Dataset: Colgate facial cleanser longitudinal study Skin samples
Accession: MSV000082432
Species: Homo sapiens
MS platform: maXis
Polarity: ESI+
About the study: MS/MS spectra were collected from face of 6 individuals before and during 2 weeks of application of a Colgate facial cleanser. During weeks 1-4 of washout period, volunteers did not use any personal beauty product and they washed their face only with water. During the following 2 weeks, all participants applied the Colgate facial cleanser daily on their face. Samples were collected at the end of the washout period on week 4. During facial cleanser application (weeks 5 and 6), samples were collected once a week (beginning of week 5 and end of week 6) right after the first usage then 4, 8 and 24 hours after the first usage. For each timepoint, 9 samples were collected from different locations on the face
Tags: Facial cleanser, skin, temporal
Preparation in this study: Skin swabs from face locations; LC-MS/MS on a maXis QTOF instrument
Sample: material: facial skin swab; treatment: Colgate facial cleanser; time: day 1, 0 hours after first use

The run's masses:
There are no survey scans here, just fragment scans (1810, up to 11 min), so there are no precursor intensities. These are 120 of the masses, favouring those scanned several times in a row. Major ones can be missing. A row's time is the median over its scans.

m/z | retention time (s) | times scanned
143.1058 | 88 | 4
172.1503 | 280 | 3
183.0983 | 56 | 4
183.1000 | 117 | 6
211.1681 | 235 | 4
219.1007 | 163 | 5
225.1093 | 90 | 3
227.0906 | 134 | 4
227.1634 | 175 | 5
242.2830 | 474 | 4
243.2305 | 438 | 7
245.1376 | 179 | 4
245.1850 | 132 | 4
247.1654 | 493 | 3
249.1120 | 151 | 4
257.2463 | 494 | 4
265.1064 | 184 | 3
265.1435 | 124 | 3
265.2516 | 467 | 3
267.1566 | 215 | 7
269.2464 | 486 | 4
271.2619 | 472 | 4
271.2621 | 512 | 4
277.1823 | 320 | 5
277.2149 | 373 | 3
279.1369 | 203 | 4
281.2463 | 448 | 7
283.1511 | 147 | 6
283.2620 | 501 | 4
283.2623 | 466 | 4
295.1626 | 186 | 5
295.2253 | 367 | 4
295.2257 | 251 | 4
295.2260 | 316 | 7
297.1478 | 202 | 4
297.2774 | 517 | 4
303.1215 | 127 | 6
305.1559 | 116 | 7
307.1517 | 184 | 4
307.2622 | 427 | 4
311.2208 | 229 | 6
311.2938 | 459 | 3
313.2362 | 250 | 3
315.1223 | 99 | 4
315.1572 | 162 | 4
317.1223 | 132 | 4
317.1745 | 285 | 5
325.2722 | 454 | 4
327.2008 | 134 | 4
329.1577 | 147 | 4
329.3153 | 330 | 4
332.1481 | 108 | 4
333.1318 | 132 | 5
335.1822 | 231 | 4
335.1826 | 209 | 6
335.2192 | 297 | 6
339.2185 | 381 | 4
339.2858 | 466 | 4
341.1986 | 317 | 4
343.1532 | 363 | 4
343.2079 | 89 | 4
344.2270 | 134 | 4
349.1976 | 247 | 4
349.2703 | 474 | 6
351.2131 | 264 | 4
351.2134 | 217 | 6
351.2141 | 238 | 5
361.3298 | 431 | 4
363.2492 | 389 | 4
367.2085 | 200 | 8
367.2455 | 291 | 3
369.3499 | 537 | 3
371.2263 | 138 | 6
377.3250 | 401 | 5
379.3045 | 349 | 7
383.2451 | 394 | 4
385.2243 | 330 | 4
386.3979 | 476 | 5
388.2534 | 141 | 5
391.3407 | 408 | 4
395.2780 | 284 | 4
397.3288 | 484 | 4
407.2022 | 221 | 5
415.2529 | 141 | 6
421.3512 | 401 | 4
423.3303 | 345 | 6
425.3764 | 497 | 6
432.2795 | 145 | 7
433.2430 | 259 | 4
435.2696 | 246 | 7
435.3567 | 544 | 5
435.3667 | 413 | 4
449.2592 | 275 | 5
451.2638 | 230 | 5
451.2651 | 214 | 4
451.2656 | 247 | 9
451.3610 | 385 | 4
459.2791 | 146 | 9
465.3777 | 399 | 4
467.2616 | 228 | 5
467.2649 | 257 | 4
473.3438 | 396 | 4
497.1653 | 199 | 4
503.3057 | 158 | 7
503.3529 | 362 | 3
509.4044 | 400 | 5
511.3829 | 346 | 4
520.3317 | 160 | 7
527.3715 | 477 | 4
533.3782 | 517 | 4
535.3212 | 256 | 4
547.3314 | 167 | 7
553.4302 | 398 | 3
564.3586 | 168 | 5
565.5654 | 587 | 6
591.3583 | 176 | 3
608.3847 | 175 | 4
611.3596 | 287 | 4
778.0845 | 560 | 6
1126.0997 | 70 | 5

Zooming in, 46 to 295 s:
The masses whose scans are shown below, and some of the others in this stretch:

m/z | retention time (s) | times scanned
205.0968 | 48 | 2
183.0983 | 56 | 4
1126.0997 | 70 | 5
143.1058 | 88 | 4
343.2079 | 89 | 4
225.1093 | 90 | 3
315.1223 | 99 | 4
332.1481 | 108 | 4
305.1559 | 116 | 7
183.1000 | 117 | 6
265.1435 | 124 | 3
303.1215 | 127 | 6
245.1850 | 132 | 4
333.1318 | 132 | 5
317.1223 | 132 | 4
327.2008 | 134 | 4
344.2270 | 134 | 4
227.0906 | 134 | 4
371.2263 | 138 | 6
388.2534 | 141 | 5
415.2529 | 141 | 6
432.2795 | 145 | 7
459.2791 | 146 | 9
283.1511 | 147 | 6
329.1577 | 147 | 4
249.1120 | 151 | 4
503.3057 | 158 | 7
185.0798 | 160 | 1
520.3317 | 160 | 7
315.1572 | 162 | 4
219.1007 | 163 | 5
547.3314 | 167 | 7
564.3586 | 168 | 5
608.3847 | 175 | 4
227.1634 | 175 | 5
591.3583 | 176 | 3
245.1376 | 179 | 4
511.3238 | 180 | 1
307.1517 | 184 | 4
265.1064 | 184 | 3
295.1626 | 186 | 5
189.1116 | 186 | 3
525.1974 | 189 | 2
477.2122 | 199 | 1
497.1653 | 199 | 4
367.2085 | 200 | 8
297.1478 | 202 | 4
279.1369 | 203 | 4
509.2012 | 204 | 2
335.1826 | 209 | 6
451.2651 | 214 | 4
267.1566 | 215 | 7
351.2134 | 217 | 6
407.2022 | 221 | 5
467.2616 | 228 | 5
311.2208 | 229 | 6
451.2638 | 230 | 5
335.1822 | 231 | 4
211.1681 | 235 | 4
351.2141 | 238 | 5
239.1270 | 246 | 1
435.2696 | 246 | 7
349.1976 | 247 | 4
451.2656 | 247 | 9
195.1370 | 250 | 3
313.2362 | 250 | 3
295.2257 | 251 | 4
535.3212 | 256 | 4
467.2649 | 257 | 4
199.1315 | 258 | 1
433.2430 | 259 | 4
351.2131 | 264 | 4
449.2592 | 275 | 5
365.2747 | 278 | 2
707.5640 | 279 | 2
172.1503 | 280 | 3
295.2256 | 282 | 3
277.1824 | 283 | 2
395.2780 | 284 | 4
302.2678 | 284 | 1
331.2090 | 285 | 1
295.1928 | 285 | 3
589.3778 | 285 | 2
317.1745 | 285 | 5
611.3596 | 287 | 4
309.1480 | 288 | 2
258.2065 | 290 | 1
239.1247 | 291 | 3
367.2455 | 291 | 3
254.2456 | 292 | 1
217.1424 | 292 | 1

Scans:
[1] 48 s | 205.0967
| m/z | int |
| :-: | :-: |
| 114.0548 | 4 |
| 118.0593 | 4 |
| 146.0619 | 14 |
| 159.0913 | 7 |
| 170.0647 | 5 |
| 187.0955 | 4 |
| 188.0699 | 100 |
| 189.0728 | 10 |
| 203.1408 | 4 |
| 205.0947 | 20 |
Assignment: C11H12N2O2, seen as [M+H]+. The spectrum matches Tryptophan, NC(Cc1c[nH]c2ccccc12)C(=O)O (MSI level 2). Alternative with the same formula: O=C(O)CNCc1c[nH]c2ccccc12.
Peaks:
- m/z 159.0913 C10H11N2+ loss of CH2O2
- m/z 188.0699 C11H10NO2+ loss of NH3
- m/z 205.0947 C11H13N2O2+ precursor

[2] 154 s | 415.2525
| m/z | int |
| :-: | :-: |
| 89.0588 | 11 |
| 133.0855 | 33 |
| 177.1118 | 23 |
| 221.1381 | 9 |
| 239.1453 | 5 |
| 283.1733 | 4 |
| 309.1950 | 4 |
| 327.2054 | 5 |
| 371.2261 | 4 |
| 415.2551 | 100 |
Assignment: Putatively Nonaethylene glycol (C18H38O10, [M+H]+): C(CO)OCCOCCOCCOCCOCCOCCOCCOCCO Isomers are not excluded.
Peaks:
- m/z 89.0588 C4H9O2+
- m/z 133.0855 C6H13O3+
- m/z 177.1118 C8H17O4+
- m/z 221.1381 C10H21O5+
- m/z 283.1733 C12H27O7+
- m/z 371.2261 C16H35O9+ loss of C2H4O
- m/z 415.2551 C18H39O10+ precursor

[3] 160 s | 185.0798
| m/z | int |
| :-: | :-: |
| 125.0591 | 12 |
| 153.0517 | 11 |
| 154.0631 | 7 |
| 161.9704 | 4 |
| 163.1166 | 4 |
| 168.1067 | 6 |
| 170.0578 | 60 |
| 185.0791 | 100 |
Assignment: Likely formula C9H12O4 ([M+H]+, ion C9H13O4+). Estimated probability 0.99.
Possible structures for C9H12O4 [M+H]+ (probability):
- 3,4,5-Trimethoxyphenol, COc1cc(O)cc(OC)c1OC: 0.10
- 2,4,5-trimethoxyphenol, COc1cc(OC)c(OC)cc1O: 0.07
- 2,3,5-trimethoxyphenol, COc1cc(O)c(OC)c(OC)c1: 0.07
- 2,4,6-Trimethoxyphenol, COc1cc(OC)c(O)c(OC)c1: 0.03
- ubiquinol-0, COc1c(O)cc(C)c(O)c1OC: 0.03
- none of these: 0.70
Peaks:
- m/z 125.0591 C7H9O2+ loss of C2H4O2
- m/z 185.0791 C9H13O4+ precursor

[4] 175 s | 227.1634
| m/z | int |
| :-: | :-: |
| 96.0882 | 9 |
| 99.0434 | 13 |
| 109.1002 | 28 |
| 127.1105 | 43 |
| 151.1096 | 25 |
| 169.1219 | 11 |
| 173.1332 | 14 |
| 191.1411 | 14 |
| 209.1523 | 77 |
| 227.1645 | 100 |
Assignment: Likely formula C13H22O3 ([M+H]+, ion C13H23O3+). Estimated probability 0.91.
Peaks:
- m/z 99.0434 C5H7O2+
- m/z 109.1002 C8H13+
- m/z 127.1105 C8H15O+
- m/z 169.1219 C10H17O2+ loss of C3H6O
- m/z 173.1332 C13H17+ loss of 3 H2O
- m/z 209.1523 C13H21O2+ loss of H2O
- m/z 227.1645 C13H23O3+ precursor

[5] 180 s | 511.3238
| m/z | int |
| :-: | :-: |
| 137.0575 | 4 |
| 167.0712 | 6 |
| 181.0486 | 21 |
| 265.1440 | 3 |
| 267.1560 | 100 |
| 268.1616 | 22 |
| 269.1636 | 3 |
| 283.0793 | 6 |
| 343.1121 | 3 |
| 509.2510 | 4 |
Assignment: Composition C26H48NaO8+; not identified further. Estimated probability 0.98.
Peaks:
- m/z 167.0712 C9H11O3+
- m/z 181.0486 C9H9O4+
- m/z 267.1560 C13H24NaO4+
- m/z 283.0793 C11H16NaO7+

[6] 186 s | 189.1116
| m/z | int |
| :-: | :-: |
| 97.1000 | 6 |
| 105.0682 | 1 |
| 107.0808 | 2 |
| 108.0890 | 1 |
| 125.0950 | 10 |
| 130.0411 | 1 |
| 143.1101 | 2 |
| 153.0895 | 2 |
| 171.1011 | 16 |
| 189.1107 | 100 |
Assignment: [M+H]+, C9H16O4, O=C(O)CCCCCCCC(=O)O, Azelaic acid [level 2].
Peaks:
- m/z 97.1000 C7H13+ loss of C2H4O4
- m/z 125.0950 C8H13O+ loss of CH2O2 + H2O
- m/z 153.0895 C9H13O2+ loss of 2 H2O
- m/z 171.1011 C9H15O3+ loss of H2O
- m/z 189.1107 C9H17O4+ precursor

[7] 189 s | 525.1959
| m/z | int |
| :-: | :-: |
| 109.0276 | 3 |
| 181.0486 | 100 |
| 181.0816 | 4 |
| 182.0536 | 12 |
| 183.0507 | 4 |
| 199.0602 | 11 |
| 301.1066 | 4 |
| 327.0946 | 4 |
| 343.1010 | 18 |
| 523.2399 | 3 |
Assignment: Composition C25H33O12+; not identified further. Estimated probability 0.93.
Peaks:
- m/z 181.0486 C9H9O4+
- m/z 199.0602 C9H11O5+
- m/z 301.1066 C17H17O5+
- m/z 343.1010 C15H19O9+

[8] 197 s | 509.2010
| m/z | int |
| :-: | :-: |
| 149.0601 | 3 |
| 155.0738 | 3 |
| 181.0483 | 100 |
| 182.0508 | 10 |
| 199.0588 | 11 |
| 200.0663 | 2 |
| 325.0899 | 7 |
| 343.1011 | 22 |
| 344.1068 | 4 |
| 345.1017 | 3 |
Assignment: Likely formula C25H32O11 ([M+H]+, ion C25H33O11+). Estimated probability 0.95. Likely class: Tannins.
Peaks:
- m/z 181.0483 C9H9O4+
- m/z 199.0588 C9H11O5+
- m/z 325.0899 C15H17O8+
- m/z 343.1011 C15H19O9+

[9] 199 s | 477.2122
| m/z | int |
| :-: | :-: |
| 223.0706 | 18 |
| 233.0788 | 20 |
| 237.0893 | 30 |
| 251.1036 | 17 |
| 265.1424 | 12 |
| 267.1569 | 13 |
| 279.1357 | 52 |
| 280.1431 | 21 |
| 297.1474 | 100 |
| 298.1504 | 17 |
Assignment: Likely formula C25H32O9 ([M+H]+, ion C25H33O9+). Estimated probability 0.95.
Peaks:
- m/z 233.0788 C13H13O4+
- m/z 237.0893 C16H13O2+
- m/z 265.1424 C15H21O4+
- m/z 267.1569 C15H23O4+
- m/z 279.1357 C19H19O2+
- m/z 297.1474 C19H21O3+

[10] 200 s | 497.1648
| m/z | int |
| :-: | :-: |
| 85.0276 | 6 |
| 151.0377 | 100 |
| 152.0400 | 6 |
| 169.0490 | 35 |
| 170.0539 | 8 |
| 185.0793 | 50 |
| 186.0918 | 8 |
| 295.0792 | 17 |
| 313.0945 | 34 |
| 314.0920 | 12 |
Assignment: Likely formula C23H28O12 ([M+H]+, ion C23H29O12+). Estimated probability 0.95.
Possible structures for C23H28O12 [M+H]+ (probability):
- COc1cc(C(=O)OCC2OC(Oc3cc(OC)c(OC)c(OC)c3)C(O)C(O)C2O)ccc1O: 0.52
- none of these: 0.48
Peaks:
- m/z 85.0276 C4H5O2+
- m/z 151.0377 C8H7O3+
- m/z 169.0490 C8H9O4+
- m/z 185.0793 C9H13O4+
- m/z 295.0792 C14H15O7+

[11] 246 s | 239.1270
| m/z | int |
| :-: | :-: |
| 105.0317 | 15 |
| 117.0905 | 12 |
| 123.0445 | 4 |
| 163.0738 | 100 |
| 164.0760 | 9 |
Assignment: Likely formula C13H18O4 ([M+H]+, ion C13H19O4+). Estimated probability 0.99.
Peaks:
- m/z 117.0905 C6H13O2+
- m/z 163.0738 C10H11O2+ loss of C3H8O2

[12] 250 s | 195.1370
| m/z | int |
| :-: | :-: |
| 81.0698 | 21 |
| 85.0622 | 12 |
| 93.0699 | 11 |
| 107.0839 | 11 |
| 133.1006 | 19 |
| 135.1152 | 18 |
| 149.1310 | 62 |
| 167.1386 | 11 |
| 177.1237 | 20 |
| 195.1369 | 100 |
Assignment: Composition C12H19O2+; not identified further. Estimated probability 0.99.
Peaks:
- m/z 81.0698 C6H9+
- m/z 93.0699 C7H9+
- m/z 133.1006 C10H13+ loss of C2H6O2
- m/z 149.1310 C11H17+ loss of CH2O2
- m/z 195.1369 C12H19O2+ precursor

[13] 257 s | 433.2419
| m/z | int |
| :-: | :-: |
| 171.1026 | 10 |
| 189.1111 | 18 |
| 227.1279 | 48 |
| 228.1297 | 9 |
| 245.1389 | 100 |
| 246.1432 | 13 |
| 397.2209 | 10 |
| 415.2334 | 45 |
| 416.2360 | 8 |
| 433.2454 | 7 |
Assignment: Ion formula probably C21H37O9+.
Peaks:
- m/z 171.1026 C9H15O3+
- m/z 189.1111 C9H17O4+
- m/z 227.1279 C12H19O4+
- m/z 245.1389 C12H21O5+
- m/z 397.2209 C21H33O7+ loss of 2 H2O
- m/z 415.2334 C21H35O8+ loss of H2O
- m/z 433.2454 C21H37O9+ precursor

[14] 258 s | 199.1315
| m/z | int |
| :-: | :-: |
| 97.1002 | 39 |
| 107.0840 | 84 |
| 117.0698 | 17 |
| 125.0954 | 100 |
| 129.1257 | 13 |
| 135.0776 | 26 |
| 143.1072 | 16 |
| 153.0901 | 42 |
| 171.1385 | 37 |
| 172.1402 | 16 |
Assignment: Composition C11H19O3+; not identified further. Estimated probability 1.00.
Peaks:
- m/z 97.1002 C7H13+
- m/z 107.0840 C8H11+ loss of C3H8O3
- m/z 117.0698 C9H9+
- m/z 125.0954 C8H13O+ loss of C3H6O2
- m/z 143.1072 C8H15O2+ loss of C3H4O
- m/z 153.0901 C9H13O2+ loss of C2H6O
- m/z 171.1385 C10H19O2+ loss of CO

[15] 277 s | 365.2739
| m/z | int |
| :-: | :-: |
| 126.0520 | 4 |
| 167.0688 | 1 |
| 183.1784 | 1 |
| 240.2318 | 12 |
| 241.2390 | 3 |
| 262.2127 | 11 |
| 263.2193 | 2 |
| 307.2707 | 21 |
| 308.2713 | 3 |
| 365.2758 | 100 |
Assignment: Lauramidopropyl betaine, CCCCCCCCCCCC(=O)NCCC[N+](C)(C)CC(=O)[O-] or a close isomer (C19H38N2O3, [M+Na]+). Estimated probability 0.94.
Peaks:
- m/z 126.0520 C4H9NNaO2+
- m/z 240.2318 C15H30NO+
- m/z 262.2127 C15H29NNaO+
- m/z 307.2707 C17H36N2NaO+ loss of C2H2O2
- m/z 365.2758 C19H38N2NaO3+ precursor

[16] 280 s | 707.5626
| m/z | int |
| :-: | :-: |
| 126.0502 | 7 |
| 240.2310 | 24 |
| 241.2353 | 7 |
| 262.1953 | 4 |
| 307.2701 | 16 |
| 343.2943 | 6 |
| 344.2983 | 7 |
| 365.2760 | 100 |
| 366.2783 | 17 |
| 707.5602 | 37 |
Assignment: Comes out with scan 15, and together they fit one molecule, C19H38N2O3, as [M+Na]+ there and [2M+Na]+ here. The ion is then C38H76N4NaO6+.
Peaks:
- m/z 240.2310 C15H30NO+
- m/z 707.5602 C38H76N4NaO6+ precursor

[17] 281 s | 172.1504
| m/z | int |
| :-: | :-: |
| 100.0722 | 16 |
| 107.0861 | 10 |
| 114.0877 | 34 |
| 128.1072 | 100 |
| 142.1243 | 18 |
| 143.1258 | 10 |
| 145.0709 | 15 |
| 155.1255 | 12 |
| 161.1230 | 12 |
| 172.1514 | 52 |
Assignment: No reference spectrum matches. No formula scored well.

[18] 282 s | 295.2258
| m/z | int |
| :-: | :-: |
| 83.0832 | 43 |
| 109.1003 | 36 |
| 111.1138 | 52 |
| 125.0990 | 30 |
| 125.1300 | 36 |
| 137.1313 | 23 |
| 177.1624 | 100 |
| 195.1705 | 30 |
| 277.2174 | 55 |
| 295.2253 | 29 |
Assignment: Composition C18H31O3+; not identified further. Much of the strong signal is not assigned to this ion.

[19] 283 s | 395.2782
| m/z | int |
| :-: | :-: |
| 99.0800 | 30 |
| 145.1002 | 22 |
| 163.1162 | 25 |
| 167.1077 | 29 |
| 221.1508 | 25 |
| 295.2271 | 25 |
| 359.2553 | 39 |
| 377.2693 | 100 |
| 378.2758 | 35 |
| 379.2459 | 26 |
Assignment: Ion formula probably C23H39O5+. Estimated probability 0.90.
Peaks:
- m/z 99.0800 C6H11O+
- m/z 145.1002 C11H13+
- m/z 167.1077 C10H15O2+
- m/z 295.2271 C18H31O3+
- m/z 359.2553 C23H35O3+ loss of 2 H2O
- m/z 377.2693 C23H37O4+ loss of H2O
- m/z 379.2459 C22H35O5+ loss of CH4

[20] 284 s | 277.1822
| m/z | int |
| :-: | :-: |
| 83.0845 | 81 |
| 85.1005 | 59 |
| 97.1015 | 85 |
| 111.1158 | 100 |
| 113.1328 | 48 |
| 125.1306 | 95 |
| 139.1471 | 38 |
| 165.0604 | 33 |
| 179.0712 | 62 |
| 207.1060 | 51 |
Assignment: Composition C14H29O3S+; not identified further. Estimated probability 0.97.
Peaks:
- m/z 83.0845 C6H11+
- m/z 85.1005 C6H13+
- m/z 97.1015 C7H13+
- m/z 111.1158 C8H15+
- m/z 113.1328 C8H17+
- m/z 139.1471 C10H19+
- m/z 207.1060 C9H19O3S+ loss of C5H10

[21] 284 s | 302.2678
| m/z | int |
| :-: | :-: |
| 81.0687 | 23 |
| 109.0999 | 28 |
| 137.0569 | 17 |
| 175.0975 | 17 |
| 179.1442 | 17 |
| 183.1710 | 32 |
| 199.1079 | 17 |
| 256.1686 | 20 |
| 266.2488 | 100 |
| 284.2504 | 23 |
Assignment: Ion formula probably C17H36NO3+. Much of the strong signal is not assigned to this ion.

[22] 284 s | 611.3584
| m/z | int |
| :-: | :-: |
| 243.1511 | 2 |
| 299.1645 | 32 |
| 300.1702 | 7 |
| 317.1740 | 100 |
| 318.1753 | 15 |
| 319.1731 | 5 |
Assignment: Ion formula probably C28H60NaO8S2+.

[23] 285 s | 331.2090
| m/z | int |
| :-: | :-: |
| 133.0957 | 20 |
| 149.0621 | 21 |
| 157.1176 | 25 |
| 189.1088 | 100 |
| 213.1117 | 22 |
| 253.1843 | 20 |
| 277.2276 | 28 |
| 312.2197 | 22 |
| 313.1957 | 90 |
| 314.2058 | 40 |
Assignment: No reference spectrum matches. Ranked ion formulas (unconfirmed): C13H27N6O4+, score 0.26. By mass alone: 133.0957 C5H13N2O2+.

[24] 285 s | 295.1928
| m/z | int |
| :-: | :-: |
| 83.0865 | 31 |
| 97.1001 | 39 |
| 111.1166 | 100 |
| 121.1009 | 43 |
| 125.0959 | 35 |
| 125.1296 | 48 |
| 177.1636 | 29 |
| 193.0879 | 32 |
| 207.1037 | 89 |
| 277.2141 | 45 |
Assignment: Ion formula probably C14H31O4S+. Estimated probability 0.69.
Possible structures for C14H30O4S [M+H]+ (probability):
- sodium-tetradecyl-sulfate, CCCCC(CC)CCC(CC(C)C)OS(=O)(=O)O: 0.22
- 2-hydroxytetradecane-1-sulfonic acid, CCCCCCCCCCCCC(O)CS(=O)(=O)O: 0.06
- 4-butyl-2-hydroxydecane-1-sulfonic acid, CCCCCCC(CCCC)CC(O)CS(=O)(=O)O: 0.06
- none of these: 0.66
Peaks:
- m/z 83.0865 C6H11+
- m/z 97.1001 C7H13+
- m/z 111.1166 C8H15+
- m/z 121.1009 C9H13+
- m/z 125.0959 C8H13O+
- m/z 177.1636 C13H21+
- m/z 193.0879 C8H17O3S+
- m/z 207.1037 C9H19O3S+ loss of C5H12O

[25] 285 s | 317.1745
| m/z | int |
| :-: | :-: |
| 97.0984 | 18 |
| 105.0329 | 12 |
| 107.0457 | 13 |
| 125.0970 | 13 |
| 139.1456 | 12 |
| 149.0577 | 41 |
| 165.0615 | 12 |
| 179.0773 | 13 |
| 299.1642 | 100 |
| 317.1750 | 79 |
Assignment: Likely formula C19H24O4 ([M+H]+, ion C19H25O4+).

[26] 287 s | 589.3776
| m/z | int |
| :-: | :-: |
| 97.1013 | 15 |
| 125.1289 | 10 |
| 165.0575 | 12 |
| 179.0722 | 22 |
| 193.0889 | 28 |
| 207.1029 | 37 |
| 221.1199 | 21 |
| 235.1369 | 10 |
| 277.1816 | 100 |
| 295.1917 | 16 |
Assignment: Composition C28H61O8S2+; not identified further. Estimated probability 0.96.
Peaks:
- m/z 97.1013 C7H13+
- m/z 165.0575 C6H13O3S+
- m/z 179.0722 C7H15O3S+
- m/z 193.0889 C8H17O3S+
- m/z 221.1199 C10H21O3S+
- m/z 235.1369 C11H23O3S+

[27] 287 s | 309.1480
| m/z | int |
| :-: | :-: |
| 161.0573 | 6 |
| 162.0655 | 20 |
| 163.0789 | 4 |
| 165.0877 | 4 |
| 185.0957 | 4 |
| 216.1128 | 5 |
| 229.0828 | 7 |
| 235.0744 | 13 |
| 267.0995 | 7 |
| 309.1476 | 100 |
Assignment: Ion formula probably C20H21O3+.

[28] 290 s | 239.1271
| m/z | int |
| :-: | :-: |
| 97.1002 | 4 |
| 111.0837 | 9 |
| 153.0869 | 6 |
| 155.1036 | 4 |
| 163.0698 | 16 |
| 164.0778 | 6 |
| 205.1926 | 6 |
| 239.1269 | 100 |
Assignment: Ion formula probably C11H20NaO4+. This scan alone may not settle the call.

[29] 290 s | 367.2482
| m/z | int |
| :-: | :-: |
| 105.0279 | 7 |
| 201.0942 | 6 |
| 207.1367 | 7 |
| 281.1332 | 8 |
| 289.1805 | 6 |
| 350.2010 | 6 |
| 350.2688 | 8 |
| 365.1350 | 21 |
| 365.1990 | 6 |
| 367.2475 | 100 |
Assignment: Ion formula probably C21H35O5+. This scan alone may not settle the call.

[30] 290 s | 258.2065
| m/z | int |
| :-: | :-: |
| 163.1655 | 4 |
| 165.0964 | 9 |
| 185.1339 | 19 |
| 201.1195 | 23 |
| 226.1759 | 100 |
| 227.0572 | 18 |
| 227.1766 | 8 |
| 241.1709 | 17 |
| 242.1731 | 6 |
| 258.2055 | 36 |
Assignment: Ion formula probably C14H28NO3+. This scan alone may not settle the call. Much of the strong signal is not assigned to this ion.

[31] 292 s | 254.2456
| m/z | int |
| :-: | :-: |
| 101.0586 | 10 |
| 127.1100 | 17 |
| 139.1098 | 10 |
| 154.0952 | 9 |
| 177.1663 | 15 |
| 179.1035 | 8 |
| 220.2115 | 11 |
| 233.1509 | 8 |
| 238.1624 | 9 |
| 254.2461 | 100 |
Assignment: Ion formula probably C16H32NO+. This scan alone may not settle the call.

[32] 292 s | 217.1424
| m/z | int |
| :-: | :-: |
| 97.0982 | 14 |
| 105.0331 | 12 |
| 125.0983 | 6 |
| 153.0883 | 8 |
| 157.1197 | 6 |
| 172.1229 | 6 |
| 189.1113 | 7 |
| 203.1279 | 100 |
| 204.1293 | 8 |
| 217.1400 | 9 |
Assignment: Likely formula C11H20O4 ([M+H]+, ion C11H21O4+). This scan alone may not settle the call. Estimated probability 0.90.
Possible structures for C11H20O4 [M+H]+ (probability):
- Dimethyl azelate, COC(=O)CCCCCCCC(=O)OC: 0.24
- 10-Methoxy-10-oxodecanoic acid, COC(=O)CCCCCCCCC(=O)O: 0.05
- Undecanedioic acid, O=C(O)CCCCCCCCCC(=O)O: 0.04
- none of these: 0.67
Peaks:
- m/z 105.0331 C7H5O+
- m/z 189.1113 C9H17O4+ loss of C2H4
- m/z 203.1279 C10H19O4+ loss of CH2

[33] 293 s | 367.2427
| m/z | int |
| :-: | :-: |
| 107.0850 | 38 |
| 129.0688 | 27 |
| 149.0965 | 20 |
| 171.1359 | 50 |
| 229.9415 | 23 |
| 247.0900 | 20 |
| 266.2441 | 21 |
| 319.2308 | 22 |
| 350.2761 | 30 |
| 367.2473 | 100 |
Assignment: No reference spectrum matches. No formula scored well. By mass alone: 107.0850 C8H11+.

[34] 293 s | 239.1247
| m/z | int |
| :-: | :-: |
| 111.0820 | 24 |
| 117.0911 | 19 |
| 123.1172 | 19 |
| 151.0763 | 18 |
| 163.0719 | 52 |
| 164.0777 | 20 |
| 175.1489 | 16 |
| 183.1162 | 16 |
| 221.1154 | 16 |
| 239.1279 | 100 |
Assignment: Elutes with scan 32, and the two masses fit one molecule, C11H20O4, as [M+H]+ there and [M+Na]+ here. Without that clue: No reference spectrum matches. No formula scored well. Precursor loses H2O to 221.1154. By mass alone: 123.1172 C9H15+.

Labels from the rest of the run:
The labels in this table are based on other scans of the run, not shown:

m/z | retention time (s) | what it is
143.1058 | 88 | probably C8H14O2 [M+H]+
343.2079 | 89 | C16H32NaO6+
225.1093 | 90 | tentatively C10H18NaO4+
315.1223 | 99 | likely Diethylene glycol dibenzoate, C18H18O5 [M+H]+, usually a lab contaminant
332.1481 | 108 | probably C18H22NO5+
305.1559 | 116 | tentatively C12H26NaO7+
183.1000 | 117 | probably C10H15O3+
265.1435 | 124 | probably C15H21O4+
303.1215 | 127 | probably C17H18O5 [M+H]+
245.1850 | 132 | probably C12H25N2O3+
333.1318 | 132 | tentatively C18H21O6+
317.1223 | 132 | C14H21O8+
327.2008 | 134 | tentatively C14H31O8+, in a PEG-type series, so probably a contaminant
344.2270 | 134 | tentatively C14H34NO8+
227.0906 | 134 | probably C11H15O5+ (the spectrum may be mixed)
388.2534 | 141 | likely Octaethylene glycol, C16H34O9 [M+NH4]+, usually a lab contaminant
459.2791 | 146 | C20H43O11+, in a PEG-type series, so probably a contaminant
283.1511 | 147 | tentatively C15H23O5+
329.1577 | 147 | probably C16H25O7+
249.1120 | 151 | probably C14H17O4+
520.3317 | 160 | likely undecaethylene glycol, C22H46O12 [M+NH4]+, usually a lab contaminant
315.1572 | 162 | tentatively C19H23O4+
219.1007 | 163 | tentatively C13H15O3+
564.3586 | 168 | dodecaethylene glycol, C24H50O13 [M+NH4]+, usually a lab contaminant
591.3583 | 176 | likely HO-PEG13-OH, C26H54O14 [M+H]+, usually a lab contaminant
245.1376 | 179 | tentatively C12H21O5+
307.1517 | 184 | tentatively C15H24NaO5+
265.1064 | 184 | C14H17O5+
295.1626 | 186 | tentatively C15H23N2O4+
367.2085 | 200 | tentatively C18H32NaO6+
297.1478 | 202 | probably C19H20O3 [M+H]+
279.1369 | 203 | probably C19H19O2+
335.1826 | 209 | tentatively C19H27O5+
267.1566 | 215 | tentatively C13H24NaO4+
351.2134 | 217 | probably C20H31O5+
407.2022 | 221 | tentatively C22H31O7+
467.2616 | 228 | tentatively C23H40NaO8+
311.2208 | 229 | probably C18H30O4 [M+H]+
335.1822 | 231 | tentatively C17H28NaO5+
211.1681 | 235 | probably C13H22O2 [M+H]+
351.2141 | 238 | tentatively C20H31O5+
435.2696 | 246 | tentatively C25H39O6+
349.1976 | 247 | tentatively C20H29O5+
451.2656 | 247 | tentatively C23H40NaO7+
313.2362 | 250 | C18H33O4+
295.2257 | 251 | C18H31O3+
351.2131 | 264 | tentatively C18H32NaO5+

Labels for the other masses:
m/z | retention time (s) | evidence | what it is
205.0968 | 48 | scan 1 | putatively Tryptophan or an isomer, C11H12N2O2 [M+H]+
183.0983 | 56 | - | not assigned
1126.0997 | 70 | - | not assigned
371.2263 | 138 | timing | probably [M+H]+ of the molecule that gives 388.2534 (likely Octaethylene glycol), usually a lab contaminant
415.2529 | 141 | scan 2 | putatively Nonaethylene glycol, C18H38O10 [M+H]+, usually a lab contaminant
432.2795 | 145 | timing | probably [M+NH4]+ of the molecule that gives 415.2529 (putatively Nonaethylene glycol), usually a lab contaminant
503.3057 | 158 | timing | probably [M+H]+ of the molecule that gives 520.3317 (likely undecaethylene glycol), usually a lab contaminant
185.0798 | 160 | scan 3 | probably C9H12O4 [M+H]+
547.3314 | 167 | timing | probably [M+H]+ of the molecule that gives 564.3586 (dodecaethylene glycol), usually a lab contaminant
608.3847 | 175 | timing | probably [M+NH4]+ of the molecule that gives 591.3583 (likely HO-PEG13-OH), usually a lab contaminant
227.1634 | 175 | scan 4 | probably C13H22O3 [M+H]+
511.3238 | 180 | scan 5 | C26H48NaO8+
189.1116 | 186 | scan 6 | putatively Azelaic acid, C9H16O4 [M+H]+
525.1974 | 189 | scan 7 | C25H33O12+
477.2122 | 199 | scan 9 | probably C25H32O9 [M+H]+
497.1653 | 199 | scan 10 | probably C23H28O12 [M+H]+
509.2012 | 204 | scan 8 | probably C25H32O11 [M+H]+
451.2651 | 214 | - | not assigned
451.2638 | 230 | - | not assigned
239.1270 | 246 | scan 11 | probably C13H18O4 [M+H]+
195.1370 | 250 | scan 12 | C12H19O2+
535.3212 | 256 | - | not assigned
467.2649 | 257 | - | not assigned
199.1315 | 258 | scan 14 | C11H19O3+
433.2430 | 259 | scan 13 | tentatively C21H37O9+
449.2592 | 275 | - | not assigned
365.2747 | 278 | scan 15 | Lauramidopropyl betaine or an isomer, C19H38N2O3 [M+Na]+, usually a lab contaminant
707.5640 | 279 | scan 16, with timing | probably [2M+Na]+ of the molecule that gives 365.2747 (Lauramidopropyl betaine or an isomer), usually a lab contaminant
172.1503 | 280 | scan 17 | not assigned
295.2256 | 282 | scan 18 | probably C18H31O3+ (the spectrum may be mixed)
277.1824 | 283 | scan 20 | C14H29O3S+
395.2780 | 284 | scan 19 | tentatively C23H39O5+
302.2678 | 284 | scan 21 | tentatively C17H36NO3+ (the spectrum may be mixed)
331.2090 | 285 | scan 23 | not assigned
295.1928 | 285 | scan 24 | tentatively C14H31O4S+
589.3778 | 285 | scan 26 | C28H61O8S2+
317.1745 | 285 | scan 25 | probably C19H24O4 [M+H]+
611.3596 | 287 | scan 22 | tentatively C28H60NaO8S2+
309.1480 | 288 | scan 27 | tentatively C20H21O3+
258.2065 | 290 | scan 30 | tentatively C14H28NO3+ (the spectrum may be mixed)
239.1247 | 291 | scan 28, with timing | probably [M+Na]+ of the molecule that gives 217.1424 (C11H20O4)
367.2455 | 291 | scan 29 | tentatively C21H35O5+
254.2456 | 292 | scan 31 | tentatively C16H32NO+
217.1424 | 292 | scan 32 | probably C11H20O4 [M+H]+

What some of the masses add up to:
- At 141 s, 2 masses probably come from one molecule, likely Octaethylene glycol (C16H34O9), usually a lab contaminant: 388.2534 [M+NH4]+ and 371.2263 [M+H]+.
- At 141 s, 2 masses probably come from one molecule, putatively Nonaethylene glycol (C18H38O10), usually a lab contaminant: 415.2529 [M+H]+ and 432.2795 [M+NH4]+.
- At 160 s, 2 masses probably come from one molecule, likely undecaethylene glycol (C22H46O12), usually a lab contaminant: 520.3317 [M+NH4]+ and 503.3057 [M+H]+.
- At 168 s, 2 masses probably come from one molecule, dodecaethylene glycol (C24H50O13), usually a lab contaminant: 564.3586 [M+NH4]+ and 547.3314 [M+H]+.
- At 176 s, 2 masses probably come from one molecule, likely HO-PEG13-OH (C26H54O14), usually a lab contaminant: 591.3583 [M+H]+ and 608.3847 [M+NH4]+.
- At 278 s, 2 masses probably come from one molecule, Lauramidopropyl betaine or an isomer (C19H38N2O3), usually a lab contaminant: 365.2747 [M+Na]+ and 707.5640 [2M+Na]+.
- At 292 s, 2 masses probably come from one molecule, C11H20O4: 217.1424 [M+H]+ and 239.1247 [M+Na]+.